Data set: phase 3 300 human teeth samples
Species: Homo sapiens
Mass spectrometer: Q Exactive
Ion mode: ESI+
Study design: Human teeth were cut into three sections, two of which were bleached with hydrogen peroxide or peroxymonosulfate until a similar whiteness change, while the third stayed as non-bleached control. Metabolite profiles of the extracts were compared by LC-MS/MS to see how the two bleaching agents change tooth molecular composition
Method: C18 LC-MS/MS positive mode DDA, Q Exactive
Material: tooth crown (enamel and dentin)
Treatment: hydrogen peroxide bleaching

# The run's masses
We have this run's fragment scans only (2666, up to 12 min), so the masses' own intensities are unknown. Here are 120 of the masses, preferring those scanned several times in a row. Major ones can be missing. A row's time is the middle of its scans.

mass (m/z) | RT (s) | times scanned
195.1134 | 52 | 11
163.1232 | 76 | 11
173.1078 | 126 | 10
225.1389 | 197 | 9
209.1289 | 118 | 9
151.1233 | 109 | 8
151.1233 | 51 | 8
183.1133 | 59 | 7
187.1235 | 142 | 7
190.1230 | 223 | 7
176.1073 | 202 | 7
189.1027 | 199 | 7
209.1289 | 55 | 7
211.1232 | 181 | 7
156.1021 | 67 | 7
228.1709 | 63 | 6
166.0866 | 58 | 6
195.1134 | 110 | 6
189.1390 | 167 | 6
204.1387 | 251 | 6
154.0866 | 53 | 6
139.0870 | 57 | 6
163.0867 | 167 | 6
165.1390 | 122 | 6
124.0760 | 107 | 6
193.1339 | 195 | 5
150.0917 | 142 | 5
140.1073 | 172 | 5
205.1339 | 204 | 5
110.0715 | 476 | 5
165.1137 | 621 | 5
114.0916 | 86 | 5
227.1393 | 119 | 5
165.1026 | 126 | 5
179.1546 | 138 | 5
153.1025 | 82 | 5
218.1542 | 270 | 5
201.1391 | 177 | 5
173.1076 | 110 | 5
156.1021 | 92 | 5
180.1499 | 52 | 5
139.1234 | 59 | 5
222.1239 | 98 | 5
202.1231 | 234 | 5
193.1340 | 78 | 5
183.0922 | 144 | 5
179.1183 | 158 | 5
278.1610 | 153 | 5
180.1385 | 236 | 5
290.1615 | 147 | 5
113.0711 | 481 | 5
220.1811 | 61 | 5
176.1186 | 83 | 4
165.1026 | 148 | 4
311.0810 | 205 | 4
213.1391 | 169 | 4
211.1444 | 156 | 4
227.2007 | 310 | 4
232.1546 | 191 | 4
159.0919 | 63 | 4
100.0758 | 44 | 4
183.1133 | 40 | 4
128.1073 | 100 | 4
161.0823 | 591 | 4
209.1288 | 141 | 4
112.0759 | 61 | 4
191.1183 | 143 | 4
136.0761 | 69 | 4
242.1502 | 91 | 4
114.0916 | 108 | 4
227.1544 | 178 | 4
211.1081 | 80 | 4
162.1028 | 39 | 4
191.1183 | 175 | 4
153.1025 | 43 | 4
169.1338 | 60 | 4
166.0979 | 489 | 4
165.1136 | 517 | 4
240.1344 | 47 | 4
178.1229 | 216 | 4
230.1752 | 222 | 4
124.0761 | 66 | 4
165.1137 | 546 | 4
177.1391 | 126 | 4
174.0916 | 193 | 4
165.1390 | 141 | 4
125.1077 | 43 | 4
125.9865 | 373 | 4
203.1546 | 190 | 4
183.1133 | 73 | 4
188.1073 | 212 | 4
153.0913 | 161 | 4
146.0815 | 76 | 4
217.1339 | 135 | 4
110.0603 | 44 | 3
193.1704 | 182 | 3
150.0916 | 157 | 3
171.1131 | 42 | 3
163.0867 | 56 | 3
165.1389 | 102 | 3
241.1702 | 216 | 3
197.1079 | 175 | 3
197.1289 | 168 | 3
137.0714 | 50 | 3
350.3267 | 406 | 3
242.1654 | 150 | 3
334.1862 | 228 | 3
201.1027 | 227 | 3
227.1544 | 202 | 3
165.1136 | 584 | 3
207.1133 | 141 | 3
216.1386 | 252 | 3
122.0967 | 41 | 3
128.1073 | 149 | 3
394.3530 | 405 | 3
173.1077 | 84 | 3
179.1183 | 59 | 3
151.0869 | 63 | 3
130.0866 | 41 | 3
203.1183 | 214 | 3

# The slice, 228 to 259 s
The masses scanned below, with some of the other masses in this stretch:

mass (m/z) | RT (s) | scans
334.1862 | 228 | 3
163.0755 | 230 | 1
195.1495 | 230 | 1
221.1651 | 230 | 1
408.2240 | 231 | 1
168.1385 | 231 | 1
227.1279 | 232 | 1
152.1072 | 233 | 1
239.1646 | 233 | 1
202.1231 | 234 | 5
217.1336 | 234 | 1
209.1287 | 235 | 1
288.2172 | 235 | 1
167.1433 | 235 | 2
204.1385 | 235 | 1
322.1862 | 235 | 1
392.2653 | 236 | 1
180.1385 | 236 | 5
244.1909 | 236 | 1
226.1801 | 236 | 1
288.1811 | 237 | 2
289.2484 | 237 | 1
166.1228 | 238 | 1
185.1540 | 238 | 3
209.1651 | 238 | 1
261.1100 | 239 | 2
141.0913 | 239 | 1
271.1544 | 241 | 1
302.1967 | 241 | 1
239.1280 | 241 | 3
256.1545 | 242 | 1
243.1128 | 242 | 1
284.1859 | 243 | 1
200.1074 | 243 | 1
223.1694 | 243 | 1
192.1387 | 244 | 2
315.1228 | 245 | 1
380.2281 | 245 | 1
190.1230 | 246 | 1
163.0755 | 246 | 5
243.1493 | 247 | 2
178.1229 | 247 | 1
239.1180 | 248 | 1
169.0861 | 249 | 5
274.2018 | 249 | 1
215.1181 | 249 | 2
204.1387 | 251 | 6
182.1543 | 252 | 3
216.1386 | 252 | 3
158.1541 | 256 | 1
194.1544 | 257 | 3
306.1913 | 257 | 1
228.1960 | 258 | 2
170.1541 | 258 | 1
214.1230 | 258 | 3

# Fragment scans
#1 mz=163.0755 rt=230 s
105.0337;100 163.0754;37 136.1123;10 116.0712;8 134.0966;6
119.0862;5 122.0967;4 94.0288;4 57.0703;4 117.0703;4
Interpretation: C10H11O2+; most likely C10H10O2 as [M+H]+. No structure assigned. Confidence 0.85.
Structure candidates for C10H10O2 [M+H]+, most likely first: 3-methyl-2,4-benzodioxepine, CC1OC=c2ccccc2=CO1, p=0.22 | Benzoylacetone, CC(=O)CC(=O)c1ccccc1, p=0.21 | 1-(7-methoxycyclohepta-1,3,4,6-tetraen-1-yl)ethanone, COC1=CC=C=CC=C1C(C)=O, p=0.12 | Allyl benzoate, C=CCOC(=O)c1ccccc1, p=0.08 | none of these, p=0.37
Peaks: 105.0337 = C7H5O+ | 119.0862 = C9H11+ | 163.0754 = C10H11O2+ (precursor)

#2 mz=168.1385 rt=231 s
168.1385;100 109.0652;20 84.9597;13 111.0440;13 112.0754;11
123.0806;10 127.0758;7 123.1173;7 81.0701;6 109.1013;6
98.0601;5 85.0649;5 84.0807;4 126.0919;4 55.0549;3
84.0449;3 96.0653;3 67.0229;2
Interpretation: C10H18NO+; most likely C10H17NO as [M+H]+. No structure assigned. Confidence 0.86.
Peaks: 55.0549 = C4H7+ | 81.0701 = C6H9+ | 84.0449 = C4H6NO+ | 84.0807 = C5H10N+ | 85.0649 = C5H9O+ | 98.0601 = C5H8NO+ | 109.0652 = C7H9O+ | 109.1013 = C8H13+ | 112.0754 = C6H10NO+ | 123.0806 = C8H11O+ | 123.1173 = C9H15+ | 126.0919 = C7H12NO+ | 168.1385 = C10H18NO+ (precursor)

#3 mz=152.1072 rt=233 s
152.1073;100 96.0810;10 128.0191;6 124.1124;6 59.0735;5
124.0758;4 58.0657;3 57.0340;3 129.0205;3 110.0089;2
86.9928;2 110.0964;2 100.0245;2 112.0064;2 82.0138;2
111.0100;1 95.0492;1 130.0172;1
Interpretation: Ion formula probably C9H14NO+. Confidence 0.88.
Peaks: 57.0340 = C3H5O+ | 58.0657 = C3H8N+ | 95.0492 = C6H7O+ | 96.0810 = C6H10N+ | 110.0964 = C7H12N+ | 124.0758 = C7H10NO+ | 124.1124 = C8H14N+ | 152.1073 = C9H14NO+ (precursor)

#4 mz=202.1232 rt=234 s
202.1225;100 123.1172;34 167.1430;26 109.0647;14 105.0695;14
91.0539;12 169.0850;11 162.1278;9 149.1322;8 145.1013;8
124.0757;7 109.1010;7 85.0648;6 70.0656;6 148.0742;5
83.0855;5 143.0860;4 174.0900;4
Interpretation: Ion formula probably C13H16NO+. Confidence 0.55.
Peaks: 70.0656 = C4H8N+ | 83.0855 = C6H11+ | 85.0648 = C5H9O+ | 91.0539 = C7H7+ | 105.0695 = C8H9+ | 109.0647 = C7H9O+ | 109.1010 = C8H13+ | 124.0757 = C7H10NO+ | 143.0860 = C11H11+ | 145.1013 = C11H13+ | 202.1225 = C13H16NO+ (precursor)

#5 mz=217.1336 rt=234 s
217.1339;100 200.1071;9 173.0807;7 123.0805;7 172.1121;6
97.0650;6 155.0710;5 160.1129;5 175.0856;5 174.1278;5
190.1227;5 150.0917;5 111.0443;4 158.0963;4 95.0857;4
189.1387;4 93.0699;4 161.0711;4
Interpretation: C13H17N2O+; most likely C13H16N2O as [M+H]+. No structure assigned. Confidence 0.72.
Peaks: 93.0699 = C7H9+ | 95.0857 = C7H11+ | 97.0650 = C6H9O+ | 123.0805 = C8H11O+ | 150.0917 = C9H12NO+ | 158.0963 = C11H12N+ | 160.1129 = C11H14N+ | 161.0711 = C9H9N2O+ | 172.1121 = C12H14N+ | 174.1278 = C12H16N+ | 189.1387 = C12H17N2+ | 190.1227 = C12H16NO+ | 200.1071 = C13H14NO+ | 217.1339 = C13H17N2O+ (precursor)

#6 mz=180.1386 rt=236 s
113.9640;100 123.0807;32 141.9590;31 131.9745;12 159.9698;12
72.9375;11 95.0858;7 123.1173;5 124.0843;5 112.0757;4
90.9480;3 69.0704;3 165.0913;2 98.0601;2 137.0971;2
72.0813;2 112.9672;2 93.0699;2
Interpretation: Ion formula probably C11H18NO+. Much of the strong signal is not assigned to this ion.

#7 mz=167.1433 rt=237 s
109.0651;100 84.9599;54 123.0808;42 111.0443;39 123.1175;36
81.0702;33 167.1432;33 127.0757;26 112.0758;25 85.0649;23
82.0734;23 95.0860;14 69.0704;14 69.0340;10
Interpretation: C11H19O+; most likely C11H18O as [M+H]+. No structure assigned. Confidence 0.76.
Structure candidates for C11H18O [M+H]+, most likely first: 2,6,6-Trimethyl-1-cyclohexene-1-acetaldehyde, CC1=C(CC=O)C(C)(C)CCC1, p=0.47 | 3-methyl-6-prop-1-en-2-ylcycloheptan-1-one, C=C(C)C1CCC(C)CC(=O)C1, p=0.05 | 1,6,7,7-tetramethylbicyclo[2.2.1]heptan-2-one, CC1CC2CC(=O)C1(C)C2(C)C, p=0.04 | CC(C)=CC1C(CC=O)C1(C)C, p=0.04 | 1,4,7,7-tetramethylbicyclo[2.2.1]heptan-2-one, CC12CCC(C)(C(=O)C1)C2(C)C, p=0.03 | none of these, p=0.37
Peaks: 69.0340 = C4H5O+ | 69.0704 = C5H9+ | 81.0702 = C6H9+ | 85.0649 = C5H9O+ | 95.0860 = C7H11+ | 109.0651 = C7H9O+ | 123.0808 = C8H11O+ | 123.1175 = C9H15+ | 167.1432 = C11H19O+ (precursor)

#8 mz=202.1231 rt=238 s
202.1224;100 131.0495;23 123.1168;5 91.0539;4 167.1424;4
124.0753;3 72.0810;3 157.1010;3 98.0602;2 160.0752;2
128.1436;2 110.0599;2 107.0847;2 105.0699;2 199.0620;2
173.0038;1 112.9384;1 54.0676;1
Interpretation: [M+H]+ of C13H15NO; a weak lead is 1-Cinnamoylpyrrolidine, O=C(C=Cc1ccccc1)N1CCCC1 or something close to it. Confidence 0.54.
Structure candidates for C13H15NO [M+H]+, most likely first: 1-Cinnamoylpyrrolidine, O=C(C=Cc1ccccc1)N1CCCC1, p=0.24 | none of these, p=0.76
Peaks: 72.0810 = C4H10N+ | 91.0539 = C7H7+ | 98.0602 = C5H8NO+ | 105.0699 = C8H9+ | 110.0599 = C6H8NO+ | 124.0753 = C7H10NO+ | 131.0495 = C9H7O+ | 157.1010 = C12H13+ | 160.0752 = C10H10NO+ | 202.1224 = C13H16NO+ (precursor)

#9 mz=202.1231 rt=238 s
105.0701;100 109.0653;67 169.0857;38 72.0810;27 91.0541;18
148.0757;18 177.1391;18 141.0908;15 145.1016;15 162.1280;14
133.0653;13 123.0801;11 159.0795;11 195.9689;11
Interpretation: Ion formula probably C13H16NO+. Confidence 0.55.
Peaks: 72.0810 = C4H10N+ | 91.0541 = C7H7+ | 105.0701 = C8H9+ | 109.0653 = C7H9O+ | 123.0801 = C8H11O+ | 133.0653 = C9H9O+ | 145.1016 = C11H13+ | 148.0757 = C9H10NO+

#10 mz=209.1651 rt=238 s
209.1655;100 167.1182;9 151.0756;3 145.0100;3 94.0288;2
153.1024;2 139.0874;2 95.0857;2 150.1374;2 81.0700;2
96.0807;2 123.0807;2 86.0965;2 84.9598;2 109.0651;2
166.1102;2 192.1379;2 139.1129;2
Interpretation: C12H21N2O+; most likely C12H20N2O as [M+H]+. No structure assigned. Confidence 0.81.
Peaks: 81.0700 = C6H9+ | 86.0965 = C5H12N+ | 94.0288 = C5H4NO+ | 95.0857 = C7H11+ | 96.0807 = C6H10N+ | 109.0651 = C7H9O+ | 123.0807 = C8H11O+ | 139.0874 = C7H11N2O+ | 139.1129 = C9H15O+ | 153.1024 = C8H13N2O+ | 166.1102 = C9H14N2O+• | 167.1182 = C9H15N2O+ | 192.1379 = C12H18NO+ | 209.1655 = C12H21N2O+ (precursor)

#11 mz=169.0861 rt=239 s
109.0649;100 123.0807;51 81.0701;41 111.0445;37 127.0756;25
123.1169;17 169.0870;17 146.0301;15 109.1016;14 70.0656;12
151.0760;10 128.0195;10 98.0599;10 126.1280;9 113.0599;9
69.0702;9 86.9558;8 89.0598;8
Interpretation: Losses from the precursor: H2O to 151.0760, C2H2O to 127.0756, CH2O2 to 123.0807, C2H4O2 to 109.0649. Fragments with one fitting formula: 151.0760 C9H11O2+, 127.0756 C7H11O2+, 123.0807 C8H11O+, 113.0599 C6H9O2+, 111.0445 C6H7O2+, 109.1016 C8H13+, 109.0649 C7H9O+, 98.0599 C5H8NO+, 89.0598 C4H9O2+, 81.0701 C6H9+, 69.0702 C5H9+.

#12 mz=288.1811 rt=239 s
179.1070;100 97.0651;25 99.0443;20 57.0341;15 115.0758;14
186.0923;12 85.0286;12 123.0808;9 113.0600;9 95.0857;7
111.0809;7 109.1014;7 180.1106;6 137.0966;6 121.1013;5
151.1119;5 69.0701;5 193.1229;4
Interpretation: C14H26NO5+; most likely C14H22O5 as [M+NH4]+. No structure assigned. Confidence 0.98.
Peaks: 57.0341 = C3H5O+ | 69.0701 = C5H9+ | 85.0286 = C4H5O2+ | 95.0857 = C7H11+ | 97.0651 = C6H9O+ | 99.0443 = C5H7O2+ | 109.1014 = C8H13+ | 111.0809 = C7H11O+ | 113.0600 = C6H9O2+ | 115.0758 = C6H11O2+ | 121.1013 = C9H13+ | 123.0808 = C8H11O+ | 137.0966 = C9H13O+ | 151.1119 = C10H15O+ | 179.1070 = C11H15O2+ | 186.0923 = C12H12NO+ | 193.1229 = C12H17O2+

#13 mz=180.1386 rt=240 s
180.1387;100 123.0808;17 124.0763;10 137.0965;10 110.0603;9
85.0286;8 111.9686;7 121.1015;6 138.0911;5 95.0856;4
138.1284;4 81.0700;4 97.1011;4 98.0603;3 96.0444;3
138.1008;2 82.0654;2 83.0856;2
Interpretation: The ion is C11H18NO+. Confidence 1.00.
Peaks: 81.0700 = C6H9+ | 82.0654 = C5H8N+ | 83.0856 = C6H11+ | 95.0856 = C7H11+ | 96.0444 = C5H6NO+ | 97.1011 = C7H13+ | 98.0603 = C5H8NO+ | 110.0603 = C6H8NO+ | 121.1015 = C9H13+ | 123.0808 = C8H11O+ | 124.0763 = C7H10NO+ | 137.0965 = C9H13O+ | 138.0911 = C8H12NO+ | 138.1284 = C9H16N+ | 180.1387 = C11H18NO+ (precursor)

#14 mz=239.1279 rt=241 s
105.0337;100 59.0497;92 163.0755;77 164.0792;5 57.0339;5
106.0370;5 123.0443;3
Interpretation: C13H19O4+; most likely C13H18O4 as [M+H]+. No structure assigned. Confidence 0.98. Likely class: Benzene and substituted derivatives.
Structure candidates for C13H18O4 [M+H]+, most likely first: 1-(1-hydroxypropan-2-yloxy)propan-2-yl benzoate, CC(CO)OCC(C)OC(=O)c1ccccc1, p=0.05 | 3-(3-hydroxypropoxy)propyl benzoate, O=C(OCCCOCCCO)c1ccccc1, p=0.04 | 1-(2-hydroxypropoxy)propan-2-yl benzoate, CC(O)COCC(C)OC(=O)c1ccccc1, p=0.03 | none of these, p=0.88
Peaks: 57.0339 = C3H5O+ | 59.0497 = C3H7O+ | 105.0337 = C7H5O+ | 163.0755 = C10H11O2+

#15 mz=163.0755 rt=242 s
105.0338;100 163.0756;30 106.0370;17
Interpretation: The ion is C10H11O2+. Confidence 1.00.
Structure candidates, most likely first: Allyl benzoate, C=CCOC(=O)c1ccccc1 as [M+H]+, p=0.13 | Benzoylacetone, CC(=O)CC(=O)c1ccccc1 as [M+H]+, p=0.11 | 3-hydroxypropyl benzoate, O=C(OCCCO)c1ccccc1 as [M+H-H2O]+, p=0.06 | none of these, p=0.70
Peaks: 105.0338 = C7H5O+ | 163.0756 = C10H11O2+ (precursor)

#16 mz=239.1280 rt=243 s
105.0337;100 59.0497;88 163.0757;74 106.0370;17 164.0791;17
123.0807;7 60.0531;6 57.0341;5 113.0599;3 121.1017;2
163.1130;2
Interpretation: C13H19O4+; most likely C13H18O4 as [M+H]+. No structure assigned. Confidence 0.98. Likely class: Benzene and substituted derivatives.
Structure candidates for C13H18O4 [M+H]+, most likely first: 1-(1-hydroxypropan-2-yloxy)propan-2-yl benzoate, CC(CO)OCC(C)OC(=O)c1ccccc1, p=0.05 | 3-(3-hydroxypropoxy)propyl benzoate, O=C(OCCCOCCCO)c1ccccc1, p=0.04 | 1-(2-hydroxypropoxy)propan-2-yl benzoate, CC(O)COCC(C)OC(=O)c1ccccc1, p=0.03 | none of these, p=0.88
Peaks: 57.0341 = C3H5O+ | 59.0497 = C3H7O+ | 105.0337 = C7H5O+ | 123.0807 = C8H11O+ | 163.0757 = C10H11O2+

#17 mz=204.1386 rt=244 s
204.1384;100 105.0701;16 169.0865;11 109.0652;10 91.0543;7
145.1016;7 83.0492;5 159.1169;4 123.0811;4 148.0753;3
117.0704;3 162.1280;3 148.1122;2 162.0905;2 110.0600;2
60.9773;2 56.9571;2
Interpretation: The ion is C13H18NO+. Confidence 0.99.
Peaks: 83.0492 = C5H7O+ | 91.0543 = C7H7+ | 105.0701 = C8H9+ | 109.0652 = C7H9O+ | 110.0600 = C6H8NO+ | 117.0704 = C9H9+ | 123.0811 = C8H11O+ | 145.1016 = C11H13+ | 148.0753 = C9H10NO+ | 148.1122 = C10H14N+ | 159.1169 = C12H15+ | 162.1280 = C11H16N+ | 204.1384 = C13H18NO+ (precursor)

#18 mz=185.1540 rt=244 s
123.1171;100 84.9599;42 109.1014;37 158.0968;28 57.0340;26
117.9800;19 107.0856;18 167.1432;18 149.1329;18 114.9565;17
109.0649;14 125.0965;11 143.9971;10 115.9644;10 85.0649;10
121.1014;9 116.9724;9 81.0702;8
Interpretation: C11H21O2+; most likely C11H20O2 as [M+H]+. No structure assigned. Confidence 0.96.
Structure candidates for C11H20O2 [M+H]+, most likely first: undecane-2,9-dione, CCC(=O)CCCCCCC(C)=O, p=0.10 | CCC(=O)C1(C)CC(O)CC1(C)C, p=0.04 | none of these, p=0.86
Peaks: 57.0340 = C3H5O+ | 81.0702 = C6H9+ | 85.0649 = C5H9O+ | 107.0856 = C8H11+ | 109.1014 = C8H13+ | 121.1014 = C9H13+ | 123.1171 = C9H15+ | 125.0965 = C8H13O+ | 149.1329 = C11H17+ | 167.1432 = C11H19O+

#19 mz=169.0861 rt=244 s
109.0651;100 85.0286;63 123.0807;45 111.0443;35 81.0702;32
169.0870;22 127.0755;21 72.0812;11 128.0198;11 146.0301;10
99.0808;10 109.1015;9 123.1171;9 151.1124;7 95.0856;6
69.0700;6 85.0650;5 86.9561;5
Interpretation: The ion is C9H13O3+. Confidence 1.00.
Peaks: 69.0700 = C5H9+ | 81.0702 = C6H9+ | 85.0286 = C4H5O2+ | 85.0650 = C5H9O+ | 95.0856 = C7H11+ | 99.0808 = C6H11O+ | 109.0651 = C7H9O+ | 111.0443 = C6H7O2+ | 123.0807 = C8H11O+ | 127.0755 = C7H11O2+ | 169.0870 = C9H13O3+ (precursor)

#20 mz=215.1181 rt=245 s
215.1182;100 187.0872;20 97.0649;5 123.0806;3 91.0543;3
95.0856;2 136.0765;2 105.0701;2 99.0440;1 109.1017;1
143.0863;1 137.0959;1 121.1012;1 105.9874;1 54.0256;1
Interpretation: C13H15N2O+; most likely C13H14N2O as [M+H]+. No structure assigned. Confidence 0.86.
Peaks: 91.0543 = C7H7+ | 95.0856 = C7H11+ | 97.0649 = C6H9O+ | 105.0701 = C8H9+ | 121.1012 = C9H13+ | 123.0806 = C8H11O+ | 136.0765 = C8H10NO+ | 137.0959 = C9H13O+ | 143.0863 = C11H11+ | 187.0872 = C11H11N2O+ | 215.1182 = C13H15N2O+ (precursor)

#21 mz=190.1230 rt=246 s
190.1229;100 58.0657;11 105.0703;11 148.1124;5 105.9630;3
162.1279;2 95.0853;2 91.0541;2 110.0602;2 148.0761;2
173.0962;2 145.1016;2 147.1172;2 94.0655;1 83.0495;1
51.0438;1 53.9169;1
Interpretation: C12H16NO+; most likely C12H15NO as [M+H]+. No structure assigned. Confidence 0.85.
Peaks: 58.0657 = C3H8N+ | 83.0495 = C5H7O+ | 91.0541 = C7H7+ | 94.0655 = C6H8N+ | 95.0853 = C7H11+ | 105.0703 = C8H9+ | 110.0602 = C6H8NO+ | 145.1016 = C11H13+ | 147.1172 = C11H15+ | 148.0761 = C9H10NO+ | 148.1124 = C10H14N+ | 162.1279 = C11H16N+ | 173.0962 = C12H13O+ | 190.1229 = C12H16NO+ (precursor)

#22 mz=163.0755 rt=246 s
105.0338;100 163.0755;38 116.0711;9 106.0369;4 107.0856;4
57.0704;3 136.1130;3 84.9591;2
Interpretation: The ion is C10H11O2+. Confidence 1.00.
Structure candidates for C10H10O2 [M+H]+, most likely first: Benzoylacetone, CC(=O)CC(=O)c1ccccc1, p=0.48 | Allyl benzoate, C=CCOC(=O)c1ccccc1, p=0.10 | none of these, p=0.42
Peaks: 105.0338 = C7H5O+ | 163.0755 = C10H11O2+ (precursor)

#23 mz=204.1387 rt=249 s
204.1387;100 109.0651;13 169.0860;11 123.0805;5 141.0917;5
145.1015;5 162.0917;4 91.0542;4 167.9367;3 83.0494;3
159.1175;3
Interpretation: The ion is C13H18NO+. Confidence 0.97.
Peaks: 83.0494 = C5H7O+ | 91.0542 = C7H7+ | 109.0651 = C7H9O+ | 123.0805 = C8H11O+ | 145.1015 = C11H13+ | 159.1175 = C12H15+ | 162.0917 = C10H12NO+ | 204.1387 = C13H18NO+ (precursor)

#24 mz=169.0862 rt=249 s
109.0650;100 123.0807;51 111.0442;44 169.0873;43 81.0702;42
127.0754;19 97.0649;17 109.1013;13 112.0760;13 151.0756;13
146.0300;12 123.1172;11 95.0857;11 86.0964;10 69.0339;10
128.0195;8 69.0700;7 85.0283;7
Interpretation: Precursor ion composition C9H13O3+; no structure assigned.
Peaks: 69.0339 = C4H5O+ | 69.0700 = C5H9+ | 81.0702 = C6H9+ | 85.0283 = C4H5O2+ | 95.0857 = C7H11+ | 97.0649 = C6H9O+ | 109.0650 = C7H9O+ | 111.0442 = C6H7O2+ | 123.0807 = C8H11O+ | 127.0754 = C7H11O2+ | 151.0756 = C9H11O2+ | 169.0873 = C9H13O3+ (precursor)

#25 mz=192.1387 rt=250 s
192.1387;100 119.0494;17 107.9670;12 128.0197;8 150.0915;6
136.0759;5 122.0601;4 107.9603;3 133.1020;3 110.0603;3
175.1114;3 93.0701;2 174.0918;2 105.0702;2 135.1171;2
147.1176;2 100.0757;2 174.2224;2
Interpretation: C12H18NO+; most likely C12H17NO as [M+H]+. No structure assigned. Confidence 0.90.
Peaks: 93.0701 = C7H9+ | 100.0757 = C5H10NO+ | 105.0702 = C8H9+ | 110.0603 = C6H8NO+ | 119.0494 = C8H7O+ | 122.0601 = C7H8NO+ | 133.1020 = C10H13+ | 135.1171 = C10H15+ | 136.0759 = C8H10NO+ | 147.1176 = C11H15+ | 150.0915 = C9H12NO+ | 175.1114 = C12H15O+ | 192.1387 = C12H18NO+ (precursor)

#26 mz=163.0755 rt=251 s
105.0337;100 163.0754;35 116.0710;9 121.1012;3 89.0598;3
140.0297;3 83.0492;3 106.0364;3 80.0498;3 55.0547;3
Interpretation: The ion is C10H11O2+. Confidence 1.00.
Structure candidates for C10H10O2 [M+H]+, most likely first: Benzoylacetone, CC(=O)CC(=O)c1ccccc1, p=0.48 | Allyl benzoate, C=CCOC(=O)c1ccccc1, p=0.10 | none of these, p=0.42
Peaks: 105.0337 = C7H5O+ | 163.0754 = C10H11O2+ (precursor)

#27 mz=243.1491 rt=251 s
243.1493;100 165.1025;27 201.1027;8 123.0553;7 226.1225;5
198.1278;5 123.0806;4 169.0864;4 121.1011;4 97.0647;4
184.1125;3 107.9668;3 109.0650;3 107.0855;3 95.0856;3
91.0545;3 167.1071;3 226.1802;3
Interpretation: C15H19N2O+; most likely C15H18N2O as [M+H]+. No structure assigned. Confidence 0.97.
Peaks: 91.0545 = C7H7+ | 95.0856 = C7H11+ | 97.0647 = C6H9O+ | 107.0855 = C8H11+ | 109.0650 = C7H9O+ | 121.1011 = C9H13+ | 123.0553 = C6H7N2O+ | 123.0806 = C8H11O+ | 165.1025 = C9H13N2O+ | 184.1125 = C13H14N+ | 198.1278 = C14H16N+ | 201.1027 = C12H13N2O+ | 226.1225 = C15H16NO+ | 243.1493 = C15H19N2O+ (precursor)

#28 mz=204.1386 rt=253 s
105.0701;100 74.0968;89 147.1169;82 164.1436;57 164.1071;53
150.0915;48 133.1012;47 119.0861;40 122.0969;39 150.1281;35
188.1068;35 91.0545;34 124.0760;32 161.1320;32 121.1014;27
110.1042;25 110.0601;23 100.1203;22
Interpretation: The ion is C13H18NO+. Confidence 0.94.
Peaks: 74.0968 = C4H12N+ | 91.0545 = C7H7+ | 105.0701 = C8H9+ | 110.0601 = C6H8NO+ | 119.0861 = C9H11+ | 121.1014 = C9H13+ | 122.0969 = C8H12N+ | 124.0760 = C7H10NO+ | 133.1012 = C10H13+ | 147.1169 = C11H15+ | 150.0915 = C9H12NO+ | 150.1281 = C10H16N+ | 161.1320 = C12H17+ | 164.1071 = C10H14NO+ | 188.1068 = C12H14NO+

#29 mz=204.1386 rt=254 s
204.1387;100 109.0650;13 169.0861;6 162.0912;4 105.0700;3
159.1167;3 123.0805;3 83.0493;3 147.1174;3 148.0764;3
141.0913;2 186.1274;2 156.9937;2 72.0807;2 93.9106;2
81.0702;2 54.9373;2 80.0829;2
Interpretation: The ion is C13H18NO+. Confidence 0.95.
Peaks: 72.0807 = C4H10N+ | 81.0702 = C6H9+ | 83.0493 = C5H7O+ | 105.0700 = C8H9+ | 109.0650 = C7H9O+ | 123.0805 = C8H11O+ | 147.1174 = C11H15+ | 148.0764 = C9H10NO+ | 159.1167 = C12H15+ | 162.0912 = C10H12NO+ | 186.1274 = C13H16N+ | 204.1387 = C13H18NO+ (precursor)

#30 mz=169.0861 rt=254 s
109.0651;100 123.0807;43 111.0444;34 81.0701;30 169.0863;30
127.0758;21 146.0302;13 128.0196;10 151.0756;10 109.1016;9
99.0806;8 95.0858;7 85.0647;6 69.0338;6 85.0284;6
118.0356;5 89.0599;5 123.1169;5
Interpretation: The ion is C9H13O3+. Confidence 1.00.
Peaks: 69.0338 = C4H5O+ | 81.0701 = C6H9+ | 85.0284 = C4H5O2+ | 85.0647 = C5H9O+ | 89.0599 = C4H9O2+ | 95.0858 = C7H11+ | 99.0806 = C6H11O+ | 109.0651 = C7H9O+ | 111.0444 = C6H7O2+ | 123.0807 = C8H11O+ | 127.0758 = C7H11O2+ | 151.0756 = C9H11O2+ | 169.0863 = C9H13O3+ (precursor)

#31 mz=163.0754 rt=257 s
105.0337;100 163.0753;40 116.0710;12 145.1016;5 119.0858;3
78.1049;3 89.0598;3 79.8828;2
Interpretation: The ion is C10H11O2+. Confidence 1.00.
Structure candidates for C10H10O2 [M+H]+, most likely first: Benzoylacetone, CC(=O)CC(=O)c1ccccc1, p=0.48 | Allyl benzoate, C=CCOC(=O)c1ccccc1, p=0.10 | none of these, p=0.42
Peaks: 105.0337 = C7H5O+ | 163.0753 = C10H11O2+ (precursor)

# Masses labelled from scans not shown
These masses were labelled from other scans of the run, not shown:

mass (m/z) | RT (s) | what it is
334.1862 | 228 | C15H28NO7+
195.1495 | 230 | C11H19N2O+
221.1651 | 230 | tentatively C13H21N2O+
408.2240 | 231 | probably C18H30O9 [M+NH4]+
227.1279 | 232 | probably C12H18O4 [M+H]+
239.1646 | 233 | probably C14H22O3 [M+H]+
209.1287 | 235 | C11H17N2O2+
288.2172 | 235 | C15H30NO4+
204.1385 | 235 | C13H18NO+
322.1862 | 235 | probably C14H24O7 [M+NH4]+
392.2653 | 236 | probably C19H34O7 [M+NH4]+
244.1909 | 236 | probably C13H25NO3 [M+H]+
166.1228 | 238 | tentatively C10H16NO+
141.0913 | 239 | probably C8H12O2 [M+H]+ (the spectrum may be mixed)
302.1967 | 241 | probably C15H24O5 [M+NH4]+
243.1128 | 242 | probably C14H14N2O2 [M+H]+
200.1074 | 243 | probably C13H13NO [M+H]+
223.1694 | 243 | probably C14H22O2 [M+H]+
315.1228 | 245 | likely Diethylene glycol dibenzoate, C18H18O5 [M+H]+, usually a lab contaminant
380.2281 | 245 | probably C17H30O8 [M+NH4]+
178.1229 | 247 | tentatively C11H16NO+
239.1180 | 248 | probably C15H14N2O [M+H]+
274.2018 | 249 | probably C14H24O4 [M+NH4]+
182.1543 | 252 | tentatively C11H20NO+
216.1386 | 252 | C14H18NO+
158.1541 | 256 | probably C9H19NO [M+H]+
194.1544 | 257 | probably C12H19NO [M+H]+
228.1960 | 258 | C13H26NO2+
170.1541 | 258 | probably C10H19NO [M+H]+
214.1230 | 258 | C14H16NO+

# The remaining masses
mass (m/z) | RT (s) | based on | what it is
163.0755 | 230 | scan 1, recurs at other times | probably C10H10O2 [M+H]+ (perhaps background, or a peak's tail)
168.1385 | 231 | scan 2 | probably C10H17NO [M+H]+
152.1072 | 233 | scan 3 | tentatively C9H14NO+
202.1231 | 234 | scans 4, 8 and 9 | tentatively 1-Cinnamoylpyrrolidine or an isomer, C13H15NO [M+H]+
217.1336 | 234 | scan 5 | probably C13H16N2O [M+H]+
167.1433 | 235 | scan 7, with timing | probably [M+H-H2O]+ of the molecule that gives 185.1540 (C11H20O2)
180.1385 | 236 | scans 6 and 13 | tentatively C11H18NO+ (the spectrum may be mixed)
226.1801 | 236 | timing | probably [M+H-H2O]+ of the molecule that gives 244.1909 (C13H25NO3)
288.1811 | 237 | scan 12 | probably C14H22O5 [M+NH4]+
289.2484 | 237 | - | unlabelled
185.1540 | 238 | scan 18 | probably C11H20O2 [M+H]+
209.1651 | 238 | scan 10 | probably C12H20N2O [M+H]+
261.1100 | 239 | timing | probably [M+Na]+ of the molecule that gives 239.1280 (C13H18O4)
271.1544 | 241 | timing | probably [M+H]+ of the molecule that gives 288.1811 (C14H22O5)
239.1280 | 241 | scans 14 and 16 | probably C13H18O4 [M+H]+
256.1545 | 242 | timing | probably [M+NH4]+ of the molecule that gives 239.1280 (C13H18O4)
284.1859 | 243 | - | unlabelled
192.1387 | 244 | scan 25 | probably C12H17NO [M+H]+
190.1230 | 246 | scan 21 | probably C12H15NO [M+H]+
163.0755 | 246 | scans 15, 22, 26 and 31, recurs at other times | C10H11O2+ (perhaps background, or a peak's tail)
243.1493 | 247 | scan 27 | probably C15H18N2O [M+H]+
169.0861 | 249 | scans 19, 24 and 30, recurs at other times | C9H13O3+ (perhaps background, or a peak's tail)
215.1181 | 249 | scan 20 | probably C13H14N2O [M+H]+
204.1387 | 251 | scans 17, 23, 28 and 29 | C13H18NO+
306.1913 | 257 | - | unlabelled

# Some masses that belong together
- At 236 s, 2 masses probably come from one molecule, C13H25NO3: 244.1909 [M+H]+ and 226.1801 [M+H-H2O]+.
- At 237 s, 2 masses probably come from one molecule, C14H22O5: 288.1811 [M+NH4]+ and 271.1544 [M+H]+.
- At 238 s, 2 masses probably come from one molecule, C11H20O2: 185.1540 [M+H]+ and 167.1433 [M+H-H2O]+.
- At 241 s, 3 masses probably come from one molecule, C13H18O4: 239.1280 [M+H]+, 261.1100 [M+Na]+ and 256.1545 [M+NH4]+.